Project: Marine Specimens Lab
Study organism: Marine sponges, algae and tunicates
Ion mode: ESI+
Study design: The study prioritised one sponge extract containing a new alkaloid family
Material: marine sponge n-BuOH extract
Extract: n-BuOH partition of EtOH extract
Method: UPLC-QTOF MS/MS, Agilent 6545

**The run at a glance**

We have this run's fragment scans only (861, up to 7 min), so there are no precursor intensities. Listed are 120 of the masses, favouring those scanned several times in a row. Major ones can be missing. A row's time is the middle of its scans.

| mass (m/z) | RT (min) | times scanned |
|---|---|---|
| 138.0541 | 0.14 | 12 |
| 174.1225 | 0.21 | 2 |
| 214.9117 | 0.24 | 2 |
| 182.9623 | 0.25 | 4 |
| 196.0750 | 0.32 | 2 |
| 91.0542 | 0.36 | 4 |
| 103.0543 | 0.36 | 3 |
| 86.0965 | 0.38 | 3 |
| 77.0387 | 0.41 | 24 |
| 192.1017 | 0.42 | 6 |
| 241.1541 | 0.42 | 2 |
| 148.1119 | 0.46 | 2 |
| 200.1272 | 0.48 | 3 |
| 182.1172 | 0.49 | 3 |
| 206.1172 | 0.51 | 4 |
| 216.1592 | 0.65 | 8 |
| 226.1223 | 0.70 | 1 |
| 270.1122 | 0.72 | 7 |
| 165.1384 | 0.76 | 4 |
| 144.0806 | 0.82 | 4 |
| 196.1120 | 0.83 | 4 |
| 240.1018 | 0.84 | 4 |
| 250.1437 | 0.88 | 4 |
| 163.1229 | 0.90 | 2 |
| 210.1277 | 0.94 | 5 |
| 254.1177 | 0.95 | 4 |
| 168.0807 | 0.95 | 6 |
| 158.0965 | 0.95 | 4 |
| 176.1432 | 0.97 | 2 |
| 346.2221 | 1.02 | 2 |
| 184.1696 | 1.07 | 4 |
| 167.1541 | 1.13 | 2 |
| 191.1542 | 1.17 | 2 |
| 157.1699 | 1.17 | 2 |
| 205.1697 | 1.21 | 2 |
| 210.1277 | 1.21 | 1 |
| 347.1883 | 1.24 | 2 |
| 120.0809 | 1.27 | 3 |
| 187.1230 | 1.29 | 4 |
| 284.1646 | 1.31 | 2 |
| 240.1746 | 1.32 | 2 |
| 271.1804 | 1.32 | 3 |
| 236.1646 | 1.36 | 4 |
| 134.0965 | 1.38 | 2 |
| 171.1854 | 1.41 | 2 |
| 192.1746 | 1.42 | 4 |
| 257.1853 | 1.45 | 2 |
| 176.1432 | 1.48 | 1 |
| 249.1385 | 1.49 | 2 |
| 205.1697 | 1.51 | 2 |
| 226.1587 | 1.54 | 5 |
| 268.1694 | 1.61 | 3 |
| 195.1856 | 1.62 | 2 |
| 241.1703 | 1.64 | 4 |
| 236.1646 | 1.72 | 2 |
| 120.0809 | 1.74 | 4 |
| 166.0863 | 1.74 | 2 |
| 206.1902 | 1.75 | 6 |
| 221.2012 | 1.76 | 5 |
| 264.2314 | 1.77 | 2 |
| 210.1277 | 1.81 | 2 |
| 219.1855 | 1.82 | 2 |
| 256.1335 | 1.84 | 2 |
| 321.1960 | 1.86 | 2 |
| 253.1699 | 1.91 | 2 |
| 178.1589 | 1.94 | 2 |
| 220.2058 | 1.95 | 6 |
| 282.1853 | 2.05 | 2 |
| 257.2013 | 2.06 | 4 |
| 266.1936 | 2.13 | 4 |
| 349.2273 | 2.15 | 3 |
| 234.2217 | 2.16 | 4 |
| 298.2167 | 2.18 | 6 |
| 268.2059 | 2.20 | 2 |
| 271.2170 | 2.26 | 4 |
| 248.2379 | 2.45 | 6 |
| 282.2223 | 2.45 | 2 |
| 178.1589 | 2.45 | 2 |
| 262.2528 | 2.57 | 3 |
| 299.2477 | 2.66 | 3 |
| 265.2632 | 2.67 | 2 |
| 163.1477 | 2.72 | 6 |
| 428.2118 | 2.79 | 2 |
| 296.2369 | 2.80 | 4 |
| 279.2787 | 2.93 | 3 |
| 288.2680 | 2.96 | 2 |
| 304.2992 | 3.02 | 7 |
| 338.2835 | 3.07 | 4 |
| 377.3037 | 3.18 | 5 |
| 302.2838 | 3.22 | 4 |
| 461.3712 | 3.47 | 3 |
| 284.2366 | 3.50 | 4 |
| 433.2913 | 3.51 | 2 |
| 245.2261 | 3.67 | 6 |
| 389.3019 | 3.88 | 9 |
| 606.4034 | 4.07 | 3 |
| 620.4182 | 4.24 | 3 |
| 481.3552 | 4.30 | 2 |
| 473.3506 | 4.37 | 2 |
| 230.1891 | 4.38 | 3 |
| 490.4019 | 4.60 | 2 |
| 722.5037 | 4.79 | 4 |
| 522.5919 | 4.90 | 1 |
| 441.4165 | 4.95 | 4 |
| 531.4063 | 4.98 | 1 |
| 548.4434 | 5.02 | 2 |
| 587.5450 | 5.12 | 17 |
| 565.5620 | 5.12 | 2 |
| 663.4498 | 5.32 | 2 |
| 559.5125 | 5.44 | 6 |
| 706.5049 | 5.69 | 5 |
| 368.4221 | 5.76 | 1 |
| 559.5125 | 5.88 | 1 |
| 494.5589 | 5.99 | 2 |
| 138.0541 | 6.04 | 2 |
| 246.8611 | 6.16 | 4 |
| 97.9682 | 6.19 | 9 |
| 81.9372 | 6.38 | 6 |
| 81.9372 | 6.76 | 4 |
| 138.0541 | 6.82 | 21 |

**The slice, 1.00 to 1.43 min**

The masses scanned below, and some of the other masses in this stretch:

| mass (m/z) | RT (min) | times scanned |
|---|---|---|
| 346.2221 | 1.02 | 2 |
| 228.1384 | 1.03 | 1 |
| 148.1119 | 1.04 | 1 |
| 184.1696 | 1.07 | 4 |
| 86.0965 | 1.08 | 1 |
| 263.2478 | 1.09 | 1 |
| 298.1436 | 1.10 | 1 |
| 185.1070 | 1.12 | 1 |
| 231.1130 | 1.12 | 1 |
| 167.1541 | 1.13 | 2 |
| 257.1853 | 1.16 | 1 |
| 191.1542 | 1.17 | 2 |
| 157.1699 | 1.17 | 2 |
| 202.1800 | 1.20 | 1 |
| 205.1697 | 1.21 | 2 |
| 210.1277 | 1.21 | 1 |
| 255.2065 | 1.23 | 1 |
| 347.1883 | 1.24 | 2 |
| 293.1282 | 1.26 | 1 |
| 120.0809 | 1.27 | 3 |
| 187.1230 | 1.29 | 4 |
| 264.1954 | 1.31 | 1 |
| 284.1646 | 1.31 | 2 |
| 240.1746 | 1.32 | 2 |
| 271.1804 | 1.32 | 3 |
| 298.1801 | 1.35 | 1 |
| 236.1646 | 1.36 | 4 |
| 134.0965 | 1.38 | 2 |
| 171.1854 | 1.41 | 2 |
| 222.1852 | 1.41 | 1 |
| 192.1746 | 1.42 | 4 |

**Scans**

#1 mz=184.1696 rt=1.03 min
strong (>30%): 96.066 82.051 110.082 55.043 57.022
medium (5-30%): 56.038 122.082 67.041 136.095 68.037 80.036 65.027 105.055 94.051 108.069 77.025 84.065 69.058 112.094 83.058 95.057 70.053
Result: Tentative composition C11H22NO+. A better scan would help confirm this. Some main peaks are unassigned, so the spectrum may be mixed.

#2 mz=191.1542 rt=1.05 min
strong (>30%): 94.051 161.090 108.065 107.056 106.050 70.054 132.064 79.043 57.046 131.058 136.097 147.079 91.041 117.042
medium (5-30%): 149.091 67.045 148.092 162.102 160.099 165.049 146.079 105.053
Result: By mass alone: 57.046 C2H5N2+. No formula scored well. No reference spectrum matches.

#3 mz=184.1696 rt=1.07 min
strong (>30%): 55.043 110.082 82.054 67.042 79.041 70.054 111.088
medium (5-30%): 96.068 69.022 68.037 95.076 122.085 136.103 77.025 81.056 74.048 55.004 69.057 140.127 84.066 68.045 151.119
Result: Tentative composition C11H22NO+. A better scan would help confirm this. Some main peaks are unassigned, so the spectrum may be mixed.

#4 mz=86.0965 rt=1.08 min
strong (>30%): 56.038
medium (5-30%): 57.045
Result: Tentative composition C5H12N+. Some main peaks are unassigned, so the spectrum may be mixed.

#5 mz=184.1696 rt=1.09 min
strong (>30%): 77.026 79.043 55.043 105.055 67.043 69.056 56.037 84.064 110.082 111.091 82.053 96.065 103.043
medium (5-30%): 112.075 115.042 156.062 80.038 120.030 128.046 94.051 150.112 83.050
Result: Tentative composition C11H22NO+. Some main peaks are unassigned, so the spectrum may be mixed.

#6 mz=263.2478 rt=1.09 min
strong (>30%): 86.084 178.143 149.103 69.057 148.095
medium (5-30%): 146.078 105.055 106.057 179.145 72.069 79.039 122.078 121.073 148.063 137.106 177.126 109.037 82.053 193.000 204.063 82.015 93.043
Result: No formula scored well. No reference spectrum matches.

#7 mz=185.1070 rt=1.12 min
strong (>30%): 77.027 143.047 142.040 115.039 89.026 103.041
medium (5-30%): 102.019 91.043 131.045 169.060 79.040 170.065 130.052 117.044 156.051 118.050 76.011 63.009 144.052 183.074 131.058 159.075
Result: Tentative composition C12H13N2+. Some main peaks are unassigned, so the spectrum may be mixed.

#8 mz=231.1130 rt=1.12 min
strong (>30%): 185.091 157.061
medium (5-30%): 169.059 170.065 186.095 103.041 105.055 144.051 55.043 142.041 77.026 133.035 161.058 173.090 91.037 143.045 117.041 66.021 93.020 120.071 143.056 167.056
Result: No formula scored well. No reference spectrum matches.

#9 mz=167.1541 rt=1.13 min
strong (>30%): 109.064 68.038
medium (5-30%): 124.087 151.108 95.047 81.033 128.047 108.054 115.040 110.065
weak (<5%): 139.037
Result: Tentative composition C10H19N2+. A better scan would help confirm this. Some main peaks are unassigned, so the spectrum may be mixed.

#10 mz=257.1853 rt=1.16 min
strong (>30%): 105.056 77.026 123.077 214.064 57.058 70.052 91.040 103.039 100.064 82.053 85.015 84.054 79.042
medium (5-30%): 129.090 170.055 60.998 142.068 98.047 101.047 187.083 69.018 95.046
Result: By mass alone: 103.039 C4H7O3+. Tentative formulas, best first: C13H25N2O3+, score 0.37. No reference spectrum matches.

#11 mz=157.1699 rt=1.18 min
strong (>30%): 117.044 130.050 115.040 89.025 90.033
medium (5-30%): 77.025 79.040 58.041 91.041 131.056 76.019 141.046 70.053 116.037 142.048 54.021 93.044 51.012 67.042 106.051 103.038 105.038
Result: No formula scored well. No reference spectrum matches.

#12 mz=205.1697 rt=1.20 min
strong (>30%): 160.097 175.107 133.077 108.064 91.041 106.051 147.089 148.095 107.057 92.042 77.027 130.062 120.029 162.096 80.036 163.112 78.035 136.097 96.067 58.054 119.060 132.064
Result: Composition C13H21N2+; not identified further. A better scan would help confirm this. Some main peaks are unassigned, so the spectrum may be mixed.

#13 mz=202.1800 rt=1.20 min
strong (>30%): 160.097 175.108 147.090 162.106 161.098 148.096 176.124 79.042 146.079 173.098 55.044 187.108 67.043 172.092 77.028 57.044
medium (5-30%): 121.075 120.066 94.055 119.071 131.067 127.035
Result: Tentative composition C11H24NO2+. Some main peaks are unassigned, so the spectrum may be mixed.

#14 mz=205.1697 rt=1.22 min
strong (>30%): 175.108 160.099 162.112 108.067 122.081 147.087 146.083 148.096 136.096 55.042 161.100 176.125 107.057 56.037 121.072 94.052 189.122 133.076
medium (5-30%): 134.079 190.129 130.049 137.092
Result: Composition C13H21N2+; not identified further. A better scan would help confirm this. Some main peaks are unassigned, so the spectrum may be mixed.

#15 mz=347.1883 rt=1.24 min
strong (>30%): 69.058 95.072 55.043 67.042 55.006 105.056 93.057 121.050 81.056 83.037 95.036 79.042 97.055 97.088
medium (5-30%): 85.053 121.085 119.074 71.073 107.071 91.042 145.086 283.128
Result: By mass alone: 121.085 C5H13O3+. No formula scored well. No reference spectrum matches.

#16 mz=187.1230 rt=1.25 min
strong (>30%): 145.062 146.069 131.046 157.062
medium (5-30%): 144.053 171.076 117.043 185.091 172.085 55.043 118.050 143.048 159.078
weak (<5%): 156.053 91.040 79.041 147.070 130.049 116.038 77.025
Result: Tentative composition C12H15N2+. A better scan would help confirm this. Some main peaks are unassigned, so the spectrum may be mixed.

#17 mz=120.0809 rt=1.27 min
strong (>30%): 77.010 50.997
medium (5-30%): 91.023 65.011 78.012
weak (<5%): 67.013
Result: Composition C8H10N+; not identified further. A better scan would help confirm this. Some main peaks are unassigned, so the spectrum may be mixed.

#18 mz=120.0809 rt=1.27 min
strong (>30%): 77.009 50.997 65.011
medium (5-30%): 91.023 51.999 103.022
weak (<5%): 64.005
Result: Composition C8H10N+; not identified further. A better scan would help confirm this. Some main peaks are unassigned, so the spectrum may be mixed.

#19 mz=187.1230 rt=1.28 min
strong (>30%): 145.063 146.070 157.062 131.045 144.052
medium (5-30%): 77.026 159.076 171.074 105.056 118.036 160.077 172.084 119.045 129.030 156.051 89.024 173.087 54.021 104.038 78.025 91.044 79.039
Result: Composition C12H15N2+; not identified further. A better scan would help confirm this. Some main peaks are unassigned, so the spectrum may be mixed.

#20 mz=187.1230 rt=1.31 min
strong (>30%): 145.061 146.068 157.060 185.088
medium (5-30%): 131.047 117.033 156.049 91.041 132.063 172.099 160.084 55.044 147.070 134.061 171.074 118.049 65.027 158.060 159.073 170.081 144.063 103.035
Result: Composition C12H15N2+; not identified further. A better scan would help confirm this. Some main peaks are unassigned, so the spectrum may be mixed.

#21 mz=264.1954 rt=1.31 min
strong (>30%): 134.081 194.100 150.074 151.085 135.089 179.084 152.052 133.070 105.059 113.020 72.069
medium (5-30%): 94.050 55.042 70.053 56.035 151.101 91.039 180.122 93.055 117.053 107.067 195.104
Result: Tentative composition C16H26NO2+. Some main peaks are unassigned, so the spectrum may be mixed.

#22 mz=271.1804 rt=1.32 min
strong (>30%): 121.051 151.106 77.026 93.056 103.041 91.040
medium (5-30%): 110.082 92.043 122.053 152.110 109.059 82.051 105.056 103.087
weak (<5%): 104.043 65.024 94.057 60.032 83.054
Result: By mass alone: 151.106 C5H15N2O3+, 103.087 C4H11N2O+. No formula scored well. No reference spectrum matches.

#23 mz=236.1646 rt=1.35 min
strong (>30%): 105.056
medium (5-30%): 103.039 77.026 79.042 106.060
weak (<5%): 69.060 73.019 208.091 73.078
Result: Ion C14H22NO2+, likely [M+H]+ of C14H21NO2; structure open. A better scan would help confirm this. (p = 0.72).
Candidates for C14H21NO2 [M+H]+, with the chance of each:
- heptyl 4-aminobenzoate, CCCCCCCOC(=O)c1ccc(N)cc1 (16%)
- 5-methylhexyl 4-aminobenzoate, CC(C)CCCCOC(=O)c1ccc(N)cc1 (3%)
- not listed (81%)

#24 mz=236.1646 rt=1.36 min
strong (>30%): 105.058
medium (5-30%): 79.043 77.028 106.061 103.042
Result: Tentative composition C14H22NO2+. A better scan would help confirm this. (p = 0.74).
Candidates for C14H21NO2 [M+H]+, with the chance of each:
- heptyl 4-aminobenzoate, CCCCCCCOC(=O)c1ccc(N)cc1 (13%)
- not listed (87%)

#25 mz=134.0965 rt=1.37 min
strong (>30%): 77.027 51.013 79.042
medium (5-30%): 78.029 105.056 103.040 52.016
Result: Composition C9H12N+; not identified further. A better scan would help confirm this. (p = 0.96)

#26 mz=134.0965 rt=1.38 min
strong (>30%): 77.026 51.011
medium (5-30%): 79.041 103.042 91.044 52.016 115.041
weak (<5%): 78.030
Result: Composition C9H12N+; not identified further. A better scan would help confirm this. (p = 0.94)

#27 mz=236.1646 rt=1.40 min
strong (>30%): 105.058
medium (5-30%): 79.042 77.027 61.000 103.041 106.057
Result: Composition C14H22NO2+; not identified further. A better scan would help confirm this. (p = 0.91)

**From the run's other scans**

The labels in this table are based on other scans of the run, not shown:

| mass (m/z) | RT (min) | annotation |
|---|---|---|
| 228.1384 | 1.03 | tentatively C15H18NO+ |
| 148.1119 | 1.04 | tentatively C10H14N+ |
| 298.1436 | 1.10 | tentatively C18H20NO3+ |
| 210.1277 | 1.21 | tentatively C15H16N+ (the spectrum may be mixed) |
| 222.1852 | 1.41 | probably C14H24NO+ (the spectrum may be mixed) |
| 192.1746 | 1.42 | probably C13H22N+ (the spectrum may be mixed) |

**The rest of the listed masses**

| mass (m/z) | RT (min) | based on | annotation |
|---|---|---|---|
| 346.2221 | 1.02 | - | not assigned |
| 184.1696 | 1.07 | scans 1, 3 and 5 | tentatively C11H22NO+ (the spectrum may be mixed) |
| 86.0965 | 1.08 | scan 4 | tentatively C5H12N+ (the spectrum may be mixed) |
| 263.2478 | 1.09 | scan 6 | not assigned |
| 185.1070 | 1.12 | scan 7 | tentatively C12H13N2+ (the spectrum may be mixed) |
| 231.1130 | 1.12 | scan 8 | not assigned |
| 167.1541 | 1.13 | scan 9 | tentatively C10H19N2+ (the spectrum may be mixed) |
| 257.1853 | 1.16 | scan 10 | not assigned |
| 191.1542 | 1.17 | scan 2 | not assigned |
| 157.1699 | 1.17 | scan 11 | not assigned |
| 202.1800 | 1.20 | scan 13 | tentatively C11H24NO2+ (the spectrum may be mixed) |
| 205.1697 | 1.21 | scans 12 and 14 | probably C13H21N2+ (the spectrum may be mixed) |
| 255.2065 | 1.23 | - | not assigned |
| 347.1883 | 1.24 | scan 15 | not assigned |
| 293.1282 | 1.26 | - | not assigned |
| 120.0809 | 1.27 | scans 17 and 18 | probably C8H10N+ (the spectrum may be mixed) |
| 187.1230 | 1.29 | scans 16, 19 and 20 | tentatively C12H15N2+ (the spectrum may be mixed) |
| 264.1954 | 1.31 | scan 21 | tentatively C16H26NO2+ (the spectrum may be mixed) |
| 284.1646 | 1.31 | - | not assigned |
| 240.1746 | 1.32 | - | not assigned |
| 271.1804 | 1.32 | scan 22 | not assigned |
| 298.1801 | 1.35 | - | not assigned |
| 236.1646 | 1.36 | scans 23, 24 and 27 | probably C14H21NO2 [M+H]+ |
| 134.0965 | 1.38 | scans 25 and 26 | probably C9H12N+ |
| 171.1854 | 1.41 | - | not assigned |